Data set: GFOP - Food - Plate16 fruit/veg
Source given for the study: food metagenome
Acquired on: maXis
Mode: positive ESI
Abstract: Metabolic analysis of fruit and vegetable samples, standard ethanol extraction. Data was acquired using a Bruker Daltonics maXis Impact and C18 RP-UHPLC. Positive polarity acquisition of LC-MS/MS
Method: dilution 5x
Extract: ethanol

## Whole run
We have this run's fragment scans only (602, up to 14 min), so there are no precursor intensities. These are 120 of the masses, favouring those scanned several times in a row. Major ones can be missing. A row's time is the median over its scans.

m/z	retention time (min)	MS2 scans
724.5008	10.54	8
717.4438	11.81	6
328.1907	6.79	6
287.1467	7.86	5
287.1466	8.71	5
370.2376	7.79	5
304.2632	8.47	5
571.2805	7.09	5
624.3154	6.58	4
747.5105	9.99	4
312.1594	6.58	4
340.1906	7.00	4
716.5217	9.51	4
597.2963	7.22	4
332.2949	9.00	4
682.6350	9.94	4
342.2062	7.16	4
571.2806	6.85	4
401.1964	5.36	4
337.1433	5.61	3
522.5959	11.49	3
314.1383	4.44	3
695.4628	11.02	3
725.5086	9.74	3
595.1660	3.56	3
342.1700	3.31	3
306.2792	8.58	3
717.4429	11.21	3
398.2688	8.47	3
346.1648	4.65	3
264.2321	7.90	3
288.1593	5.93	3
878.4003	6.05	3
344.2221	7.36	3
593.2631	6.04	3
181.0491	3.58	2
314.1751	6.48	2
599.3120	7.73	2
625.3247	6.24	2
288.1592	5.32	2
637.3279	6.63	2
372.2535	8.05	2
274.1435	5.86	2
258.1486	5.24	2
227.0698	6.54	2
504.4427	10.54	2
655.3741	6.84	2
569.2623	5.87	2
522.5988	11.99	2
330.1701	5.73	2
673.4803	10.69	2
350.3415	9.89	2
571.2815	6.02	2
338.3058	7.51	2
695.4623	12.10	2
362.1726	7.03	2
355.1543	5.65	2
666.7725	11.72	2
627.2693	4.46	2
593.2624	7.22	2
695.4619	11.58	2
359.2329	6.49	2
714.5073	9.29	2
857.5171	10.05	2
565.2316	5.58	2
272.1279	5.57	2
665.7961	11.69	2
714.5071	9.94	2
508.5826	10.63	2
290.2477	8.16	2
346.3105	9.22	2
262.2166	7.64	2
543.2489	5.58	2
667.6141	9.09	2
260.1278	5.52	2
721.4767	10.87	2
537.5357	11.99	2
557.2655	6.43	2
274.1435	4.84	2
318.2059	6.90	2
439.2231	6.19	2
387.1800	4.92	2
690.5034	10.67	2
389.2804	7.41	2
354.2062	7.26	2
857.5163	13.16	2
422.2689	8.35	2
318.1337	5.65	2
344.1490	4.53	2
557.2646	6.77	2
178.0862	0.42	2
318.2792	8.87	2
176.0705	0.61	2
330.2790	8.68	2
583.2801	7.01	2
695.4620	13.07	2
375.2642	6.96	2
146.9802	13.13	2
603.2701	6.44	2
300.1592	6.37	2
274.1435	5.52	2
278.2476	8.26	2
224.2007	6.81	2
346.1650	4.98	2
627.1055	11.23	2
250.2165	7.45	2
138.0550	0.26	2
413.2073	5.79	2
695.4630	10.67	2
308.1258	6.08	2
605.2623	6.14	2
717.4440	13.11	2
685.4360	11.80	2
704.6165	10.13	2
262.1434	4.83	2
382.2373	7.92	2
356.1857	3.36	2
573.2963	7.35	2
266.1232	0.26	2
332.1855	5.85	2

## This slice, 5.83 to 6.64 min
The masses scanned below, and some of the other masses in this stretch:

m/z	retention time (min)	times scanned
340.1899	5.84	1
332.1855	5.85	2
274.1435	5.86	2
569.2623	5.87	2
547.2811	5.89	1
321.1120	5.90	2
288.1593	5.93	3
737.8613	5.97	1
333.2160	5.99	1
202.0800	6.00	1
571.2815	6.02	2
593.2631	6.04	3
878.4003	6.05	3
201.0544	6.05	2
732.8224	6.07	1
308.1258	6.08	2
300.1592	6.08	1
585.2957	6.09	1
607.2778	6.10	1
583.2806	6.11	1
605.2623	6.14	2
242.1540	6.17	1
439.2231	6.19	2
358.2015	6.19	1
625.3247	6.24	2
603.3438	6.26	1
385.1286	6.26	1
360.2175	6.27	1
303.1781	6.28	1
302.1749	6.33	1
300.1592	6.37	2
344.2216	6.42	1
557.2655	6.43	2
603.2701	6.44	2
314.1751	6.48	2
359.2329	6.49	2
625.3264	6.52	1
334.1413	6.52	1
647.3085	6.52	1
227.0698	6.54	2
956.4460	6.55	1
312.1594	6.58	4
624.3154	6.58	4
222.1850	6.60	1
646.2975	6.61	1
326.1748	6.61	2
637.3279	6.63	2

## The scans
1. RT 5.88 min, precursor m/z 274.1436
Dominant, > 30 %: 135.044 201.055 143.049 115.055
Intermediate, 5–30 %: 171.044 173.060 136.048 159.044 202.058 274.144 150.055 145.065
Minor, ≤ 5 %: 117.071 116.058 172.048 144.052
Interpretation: Piperlonguminine, C16H19NO3, [M+H]+, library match (level 2). SMILES C(=CC=CC(=O)NCC(C)C)c1ccc2c(c1)OCO2.
Peak assignments:
115.055 C9H7+
117.071 C9H9+
135.044 C8H7O2+
143.049 C10H7O+
145.065 C10H9O+
150.055 C8H8NO2+
159.044 C10H7O2+
171.044 C11H7O2+
173.060 C11H9O2+ from *C=CC=Cc1ccc2c(c1)OCO2
201.055 C12H9O3+ from *C(=O)C=CC=Cc1ccc2c(c1)OCO2
274.144 C16H20NO3+ precursor

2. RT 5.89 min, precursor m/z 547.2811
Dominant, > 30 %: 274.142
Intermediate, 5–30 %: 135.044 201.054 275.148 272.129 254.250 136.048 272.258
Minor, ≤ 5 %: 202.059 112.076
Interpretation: Elutes with scan 1, and the two masses fit one molecule, C16H19NO3, as [M+H]+ there and [2M+H]+ here. The ion is then C32H39N2O6+.
Peak assignments:
135.044 C8H7O2+
201.054 C12H9O3+
272.129 C16H18NO3+
274.142 C16H20NO3+

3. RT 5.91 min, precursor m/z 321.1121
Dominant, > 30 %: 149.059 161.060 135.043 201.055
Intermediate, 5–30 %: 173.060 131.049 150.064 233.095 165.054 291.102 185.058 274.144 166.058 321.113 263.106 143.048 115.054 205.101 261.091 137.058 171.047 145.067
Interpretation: Ion formula C20H17O4+; adduct and structure open. (p = 0.99).
Peak assignments:
115.054 C9H7+
131.049 C9H7O+
143.048 C10H7O+
149.059 C9H9O2+
161.060 C10H9O2+
165.054 C9H9O3+
173.060 C11H9O2+
201.055 C12H9O3+
205.101 C16H13+
233.095 C17H13O+
261.091 C18H13O2+
263.106 C18H15O2+
291.102 C19H15O3+
321.113 C20H17O4+ precursor

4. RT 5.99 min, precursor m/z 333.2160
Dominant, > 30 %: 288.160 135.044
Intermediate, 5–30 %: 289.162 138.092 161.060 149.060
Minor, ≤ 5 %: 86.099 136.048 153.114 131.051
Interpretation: Best ion formula, uncertain: C19H29N2O3+. (p = 0.73).
Peak assignments:
135.044 C8H7O2+
138.092 C8H12NO+
149.060 C9H9O2+
161.060 C10H9O2+
288.160 C17H22NO3+

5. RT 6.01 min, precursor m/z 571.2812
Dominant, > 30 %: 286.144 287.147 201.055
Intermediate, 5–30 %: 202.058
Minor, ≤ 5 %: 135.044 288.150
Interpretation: Ion formula C34H39N2O6+; adduct and structure open. (p = 1.00).
Peak assignments:
135.044 C8H7O2+
201.055 C12H9O3+
286.144 C17H20NO3+

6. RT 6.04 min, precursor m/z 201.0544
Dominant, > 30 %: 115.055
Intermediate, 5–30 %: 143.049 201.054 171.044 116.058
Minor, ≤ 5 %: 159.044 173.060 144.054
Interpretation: Ion formula C12H9O3+; adduct and structure open. (p = 1.00). Likely class: Benzodioxoles.
Peak assignments:
115.055 C9H7+
143.049 C10H7O+
159.044 C10H7O2+
171.044 C11H7O2+
201.054 C12H9O3+ precursor

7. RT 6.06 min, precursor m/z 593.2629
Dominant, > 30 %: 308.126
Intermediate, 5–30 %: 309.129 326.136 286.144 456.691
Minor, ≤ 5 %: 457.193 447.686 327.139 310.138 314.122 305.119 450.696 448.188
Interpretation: Ion formula C34H38N2NaO6+; adduct and structure open. (p = 0.96).
Peak assignments:
286.144 C17H20NO3+
308.126 C17H19NNaO3+
326.136 C17H21NNaO4+
457.193 C31H25N2O2+

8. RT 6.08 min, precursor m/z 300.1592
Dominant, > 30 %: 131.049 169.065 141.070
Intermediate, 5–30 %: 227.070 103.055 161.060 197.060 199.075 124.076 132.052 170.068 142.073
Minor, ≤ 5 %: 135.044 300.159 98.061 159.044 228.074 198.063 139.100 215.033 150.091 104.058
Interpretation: Likely formula C18H21NO3 ([M+H]+, ion C18H22NO3+). (p = 0.98).
Peak assignments:
103.055 C8H7+
124.076 C7H10NO+
131.049 C9H7O+
135.044 C8H7O2+
141.070 C11H9+
159.044 C10H7O2+
161.060 C10H9O2+
169.065 C12H9O+
197.060 C13H9O2+
199.075 C13H11O2+
227.070 C14H11O3+
300.159 C18H22NO3+ precursor
Ranked candidates for C18H21NO3 [M+H]+:
CC(C)CNC(=O)C=CC=CC=Cc1ccc2c(c1)OCO2 (in silico) (19%)
something else (81%)

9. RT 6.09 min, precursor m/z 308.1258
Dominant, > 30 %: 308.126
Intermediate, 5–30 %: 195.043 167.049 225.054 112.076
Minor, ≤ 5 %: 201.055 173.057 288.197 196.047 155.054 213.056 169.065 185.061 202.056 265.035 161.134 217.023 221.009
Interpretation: Ion formula C17H19NNaO3+; adduct and structure open. This ion alone may not settle the call. (p = 0.97).
Peak assignments:
112.076 C6H10NO+
167.049 C12H7O+
169.065 C12H9O+
173.057 C9H10NaO2+
185.061 C12H9O2+
201.055 C12H9O3+
225.054 C14H9O3+
308.126 C17H19NNaO3+ precursor

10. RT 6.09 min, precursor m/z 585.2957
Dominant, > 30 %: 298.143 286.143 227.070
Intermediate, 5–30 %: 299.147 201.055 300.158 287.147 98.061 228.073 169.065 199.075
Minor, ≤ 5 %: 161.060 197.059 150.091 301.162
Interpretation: Ion formula C35H41N2O6+; adduct and structure open. (p = 0.93).
Peak assignments:
98.061 C5H8NO+
161.060 C10H9O2+
169.065 C12H9O+
197.059 C13H9O2+
199.075 C13H11O2+
201.055 C12H9O3+
227.070 C14H11O3+
286.143 C17H20NO3+
298.143 C18H20NO3+
300.158 C18H22NO3+

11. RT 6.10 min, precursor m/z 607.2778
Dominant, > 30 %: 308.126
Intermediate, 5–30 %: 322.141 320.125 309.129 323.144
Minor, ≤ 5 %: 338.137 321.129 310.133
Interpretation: Likely formula C35H40N2O6 ([M+Na]+, ion C35H40N2NaO6+). (p = 0.87). Likely class: Benzodioxoles. This ion alone may not settle the call.
Peak assignments:
308.126 C17H19NNaO3+
320.125 C18H19NNaO3+
322.141 C18H21NNaO3+

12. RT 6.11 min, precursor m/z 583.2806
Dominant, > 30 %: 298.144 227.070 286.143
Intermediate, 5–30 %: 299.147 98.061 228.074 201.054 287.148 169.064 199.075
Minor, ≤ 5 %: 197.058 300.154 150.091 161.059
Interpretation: Ion formula C35H39N2O6+; adduct and structure open. (p = 0.94).
Peak assignments:
98.061 C5H8NO+
169.064 C12H9O+
199.075 C13H11O2+
201.054 C12H9O3+
227.070 C14H11O3+
286.143 C17H20NO3+
298.144 C18H20NO3+

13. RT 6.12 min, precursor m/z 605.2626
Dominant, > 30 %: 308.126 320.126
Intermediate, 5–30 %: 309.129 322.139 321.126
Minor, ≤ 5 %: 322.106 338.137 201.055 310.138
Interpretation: Likely formula C35H38N2O6 ([M+Na]+, ion C35H38N2NaO6+). This ion alone may not settle the call. (p = 0.87).
Peak assignments:
308.126 C17H19NNaO3+
320.126 C18H19NNaO3+
322.139 C15H23NaO6+•

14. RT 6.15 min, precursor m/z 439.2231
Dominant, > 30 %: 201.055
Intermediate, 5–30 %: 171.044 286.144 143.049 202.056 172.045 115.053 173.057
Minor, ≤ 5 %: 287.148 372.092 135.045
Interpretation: Best ion formula, uncertain: C25H31N2O5+. (p = 0.76).
Peak assignments:
115.053 C9H7+
143.049 C10H7O+
171.044 C11H7O2+
201.055 C12H9O3+
286.144 C17H20NO3+

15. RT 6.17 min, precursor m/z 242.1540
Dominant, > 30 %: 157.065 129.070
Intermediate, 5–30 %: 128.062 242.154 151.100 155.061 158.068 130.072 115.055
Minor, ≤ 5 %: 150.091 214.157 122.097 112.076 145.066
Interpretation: Ion formula C16H20NO+; adduct and structure open. (p = 1.00).
Peak assignments:
115.055 C9H7+
128.062 C10H8+•
129.070 C10H9+
151.100 C9H13NO+•
157.065 C11H9O+
242.154 C16H20NO+ precursor

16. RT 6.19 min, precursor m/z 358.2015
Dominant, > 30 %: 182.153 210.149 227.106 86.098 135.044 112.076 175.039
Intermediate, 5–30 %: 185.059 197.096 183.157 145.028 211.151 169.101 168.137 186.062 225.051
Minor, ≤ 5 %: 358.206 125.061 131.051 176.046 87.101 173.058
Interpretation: Ion formula C21H28NO4+; adduct and structure open. (p = 0.99).
Peak assignments:
112.076 C6H10NO+
135.044 C8H7O2+
145.028 C9H5O2+
169.101 C13H13+
175.039 C10H7O3+
182.153 C11H20NO+
185.059 C12H9O2+
197.096 C14H13O+
210.149 C12H20NO2+
227.106 C15H15O2+

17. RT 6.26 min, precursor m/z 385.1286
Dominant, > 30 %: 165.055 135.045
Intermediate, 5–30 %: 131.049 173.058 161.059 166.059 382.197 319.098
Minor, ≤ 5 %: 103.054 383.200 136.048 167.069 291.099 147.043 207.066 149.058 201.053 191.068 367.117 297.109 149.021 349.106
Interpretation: No annotation.

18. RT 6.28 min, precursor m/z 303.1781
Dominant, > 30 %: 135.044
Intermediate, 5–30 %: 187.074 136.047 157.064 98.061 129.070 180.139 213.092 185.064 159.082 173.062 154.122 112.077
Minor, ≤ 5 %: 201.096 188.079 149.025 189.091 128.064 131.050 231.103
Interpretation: By mass alone: 129.070 C10H9+, 98.061 C5H8NO+.

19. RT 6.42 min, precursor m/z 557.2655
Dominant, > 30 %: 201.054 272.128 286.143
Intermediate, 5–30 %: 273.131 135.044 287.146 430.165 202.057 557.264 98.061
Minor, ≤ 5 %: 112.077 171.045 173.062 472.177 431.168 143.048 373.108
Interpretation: Likely formula C33H36N2O6 ([M+H]+, ion C33H37N2O6+). (p = 0.93). Likely class: Benzodioxoles.
Peak assignments:
135.044 C8H7O2+
201.054 C12H9O3+
272.128 C16H18NO3+
286.143 C17H20NO3+
430.165 C26H24NO5+
472.177 C28H26NO6+
557.264 C33H37N2O6+ precursor
Ranked candidates for C33H36N2O6 [M+H]+:
O=C(C=CC1C(c2ccc3c(c2)OCO3)C(C=CC(=O)N2CCCC2)C1c1ccc2c(c1)OCO2)N1CCCCC1 (in silico) (14%)
Dipiperamide C, O=C(C1C(C=Cc2ccc3c(c2)OCO3)C(C=Cc2ccc3c(c2)OCO3)C1C(=O)N1CCCC1)N1CCCCC1 (6%)
O=C(C1C=CC(c2ccc3c(c2)OCO3)C(C(=O)N2CCCC2)C1C=Cc1ccc2c(c1)OCO2)N1CCCCC1 (in silico) (3%)
something else (77%)

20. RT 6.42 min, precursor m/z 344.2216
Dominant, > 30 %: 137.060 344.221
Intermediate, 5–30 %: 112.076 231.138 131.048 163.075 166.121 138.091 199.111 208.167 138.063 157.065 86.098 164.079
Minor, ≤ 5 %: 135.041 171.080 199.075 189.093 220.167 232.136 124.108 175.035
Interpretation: Likely formula C21H29NO3 ([M+H]+, ion C21H30NO3+). (p = 0.84). Likely class: Phenols.
Peak assignments:
112.076 C6H10NO+
137.060 C8H9O2+
138.091 C8H12NO+
157.065 C11H9O+
163.075 C10H11O2+
171.080 C12H11O+
199.111 C14H15O+
231.138 C15H19O2+
344.221 C21H30NO3+ precursor
Ranked candidates for C21H29NO3 [M+H]+:
COc1cc(C=CCCCCC=CC(=O)N2CCCCC2)ccc1O (in silico) (18%)
something else (82%)

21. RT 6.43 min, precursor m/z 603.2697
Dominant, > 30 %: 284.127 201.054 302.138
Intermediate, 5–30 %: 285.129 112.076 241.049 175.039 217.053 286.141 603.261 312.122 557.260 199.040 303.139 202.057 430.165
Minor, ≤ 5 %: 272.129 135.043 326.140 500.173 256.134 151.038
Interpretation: By mass alone: 112.076 C6H10NO+. Ranked ion formulas (unconfirmed): C34H39N2O8+ 0.45.

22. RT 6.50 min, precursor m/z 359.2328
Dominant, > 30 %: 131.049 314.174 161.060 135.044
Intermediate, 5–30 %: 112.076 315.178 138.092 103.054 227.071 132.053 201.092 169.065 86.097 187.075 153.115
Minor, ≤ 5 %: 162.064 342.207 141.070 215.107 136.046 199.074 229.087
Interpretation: Mass differences fit C2H7N to 314.174. Ranked ion formulas (unconfirmed): C21H31N2O3+ 0.88. If right, neutral C21H30N2O3, [M+H]+. If C21H31N2O3+: fragments: 314.174 C19H24NO3+, 201.092 C13H13O2+, 187.075 C12H11O2+, 169.065 C12H9O+, 161.060 C10H9O2+, 138.092 C8H12NO+, 135.044 C8H7O2+, 131.049 C9H7O+, 112.076 C6H10NO+, 103.054 C8H7+, 86.097 C5H12N+.

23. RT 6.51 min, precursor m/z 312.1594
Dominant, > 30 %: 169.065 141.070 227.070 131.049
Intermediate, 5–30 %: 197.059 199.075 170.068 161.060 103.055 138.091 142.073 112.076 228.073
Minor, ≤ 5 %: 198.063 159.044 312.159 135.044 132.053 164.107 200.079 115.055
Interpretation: Ion formula C19H22NO3+; adduct and structure open. (p = 1.00).
Peak assignments:
103.055 C8H7+
112.076 C6H10NO+
131.049 C9H7O+
138.091 C8H12NO+
141.070 C11H9+
161.060 C10H9O2+
169.065 C12H9O+
197.059 C13H9O2+
199.075 C13H11O2+
227.070 C14H11O3+
312.159 C19H22NO3+ precursor

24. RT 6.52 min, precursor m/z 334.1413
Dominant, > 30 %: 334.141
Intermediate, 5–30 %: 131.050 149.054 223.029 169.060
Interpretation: Ion formula C19H21NNaO3+; adduct and structure open. This ion alone may not settle the call.

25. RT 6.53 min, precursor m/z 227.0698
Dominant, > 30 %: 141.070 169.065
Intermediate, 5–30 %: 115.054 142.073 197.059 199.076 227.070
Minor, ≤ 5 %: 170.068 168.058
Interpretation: Ion formula C14H11O3+; adduct and structure open. (p = 0.99).
Peak assignments:
115.054 C9H7+
141.070 C11H9+
169.065 C12H9O+
197.059 C13H9O2+
199.076 C13H11O2+
227.070 C14H11O3+ precursor

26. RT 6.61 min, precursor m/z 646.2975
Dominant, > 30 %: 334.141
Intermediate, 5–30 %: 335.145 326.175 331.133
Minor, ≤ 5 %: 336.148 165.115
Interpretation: Ranked ion formulas (unconfirmed): C30H49NO12P+ 0.13.

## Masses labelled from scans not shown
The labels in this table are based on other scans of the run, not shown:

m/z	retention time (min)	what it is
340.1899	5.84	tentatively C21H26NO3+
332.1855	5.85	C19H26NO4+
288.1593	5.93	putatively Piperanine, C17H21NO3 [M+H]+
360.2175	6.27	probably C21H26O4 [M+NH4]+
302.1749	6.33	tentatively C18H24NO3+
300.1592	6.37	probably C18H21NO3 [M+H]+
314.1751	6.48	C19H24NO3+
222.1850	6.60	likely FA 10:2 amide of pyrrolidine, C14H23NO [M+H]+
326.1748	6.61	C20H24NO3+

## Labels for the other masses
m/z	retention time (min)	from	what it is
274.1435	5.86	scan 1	putatively Piperlonguminine, C16H19NO3 [M+H]+
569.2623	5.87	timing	probably [2M+Na]+ of the molecule that gives 274.1435 (putatively Piperlonguminine)
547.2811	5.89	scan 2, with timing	probably [2M+H]+ of the molecule that gives 274.1435 (putatively Piperlonguminine)
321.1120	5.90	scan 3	C20H17O4+
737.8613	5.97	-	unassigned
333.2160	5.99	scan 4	tentatively C19H29N2O3+
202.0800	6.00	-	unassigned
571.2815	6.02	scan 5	C34H39N2O6+
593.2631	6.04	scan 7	C34H38N2NaO6+
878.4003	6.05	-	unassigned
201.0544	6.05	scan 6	C12H9O3+
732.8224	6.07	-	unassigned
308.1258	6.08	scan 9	probably C17H19NNaO3+
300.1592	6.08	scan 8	probably C18H21NO3 [M+H]+
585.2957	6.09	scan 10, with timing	probably [M+H]+ of the molecule that gives 607.2778 (C35H40N2O6)
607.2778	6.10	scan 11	probably C35H40N2O6 [M+Na]+
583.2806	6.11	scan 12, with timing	probably [M+H]+ of the molecule that gives 605.2623 (C35H38N2O6)
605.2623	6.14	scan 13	probably C35H38N2O6 [M+Na]+
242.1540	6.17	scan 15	C16H20NO+
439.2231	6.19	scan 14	tentatively C25H31N2O5+
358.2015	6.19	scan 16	C21H28NO4+
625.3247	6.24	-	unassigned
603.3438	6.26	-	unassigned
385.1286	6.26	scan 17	unassigned
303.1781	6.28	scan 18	unassigned
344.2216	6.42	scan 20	probably C21H29NO3 [M+H]+
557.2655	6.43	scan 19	probably C33H36N2O6 [M+H]+
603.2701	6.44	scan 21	unassigned
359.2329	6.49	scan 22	unassigned
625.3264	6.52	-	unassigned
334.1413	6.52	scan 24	probably C19H21NNaO3+
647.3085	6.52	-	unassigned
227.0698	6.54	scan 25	C14H11O3+
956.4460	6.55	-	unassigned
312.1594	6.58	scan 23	C19H22NO3+
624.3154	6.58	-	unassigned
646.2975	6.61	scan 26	unassigned
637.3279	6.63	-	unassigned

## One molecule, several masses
- At 5.86 min, 3 masses probably come from one molecule, putatively Piperlonguminine (C16H19NO3): 274.1435 [M+H]+, 547.2811 [2M+H]+ and 569.2623 [2M+Na]+.
- At 6.10 min, 2 masses probably come from one molecule, C35H40N2O6: 607.2778 [M+Na]+ and 585.2957 [M+H]+.
- At 6.14 min, 2 masses probably come from one molecule, C35H38N2O6: 605.2623 [M+Na]+ and 583.2806 [M+H]+.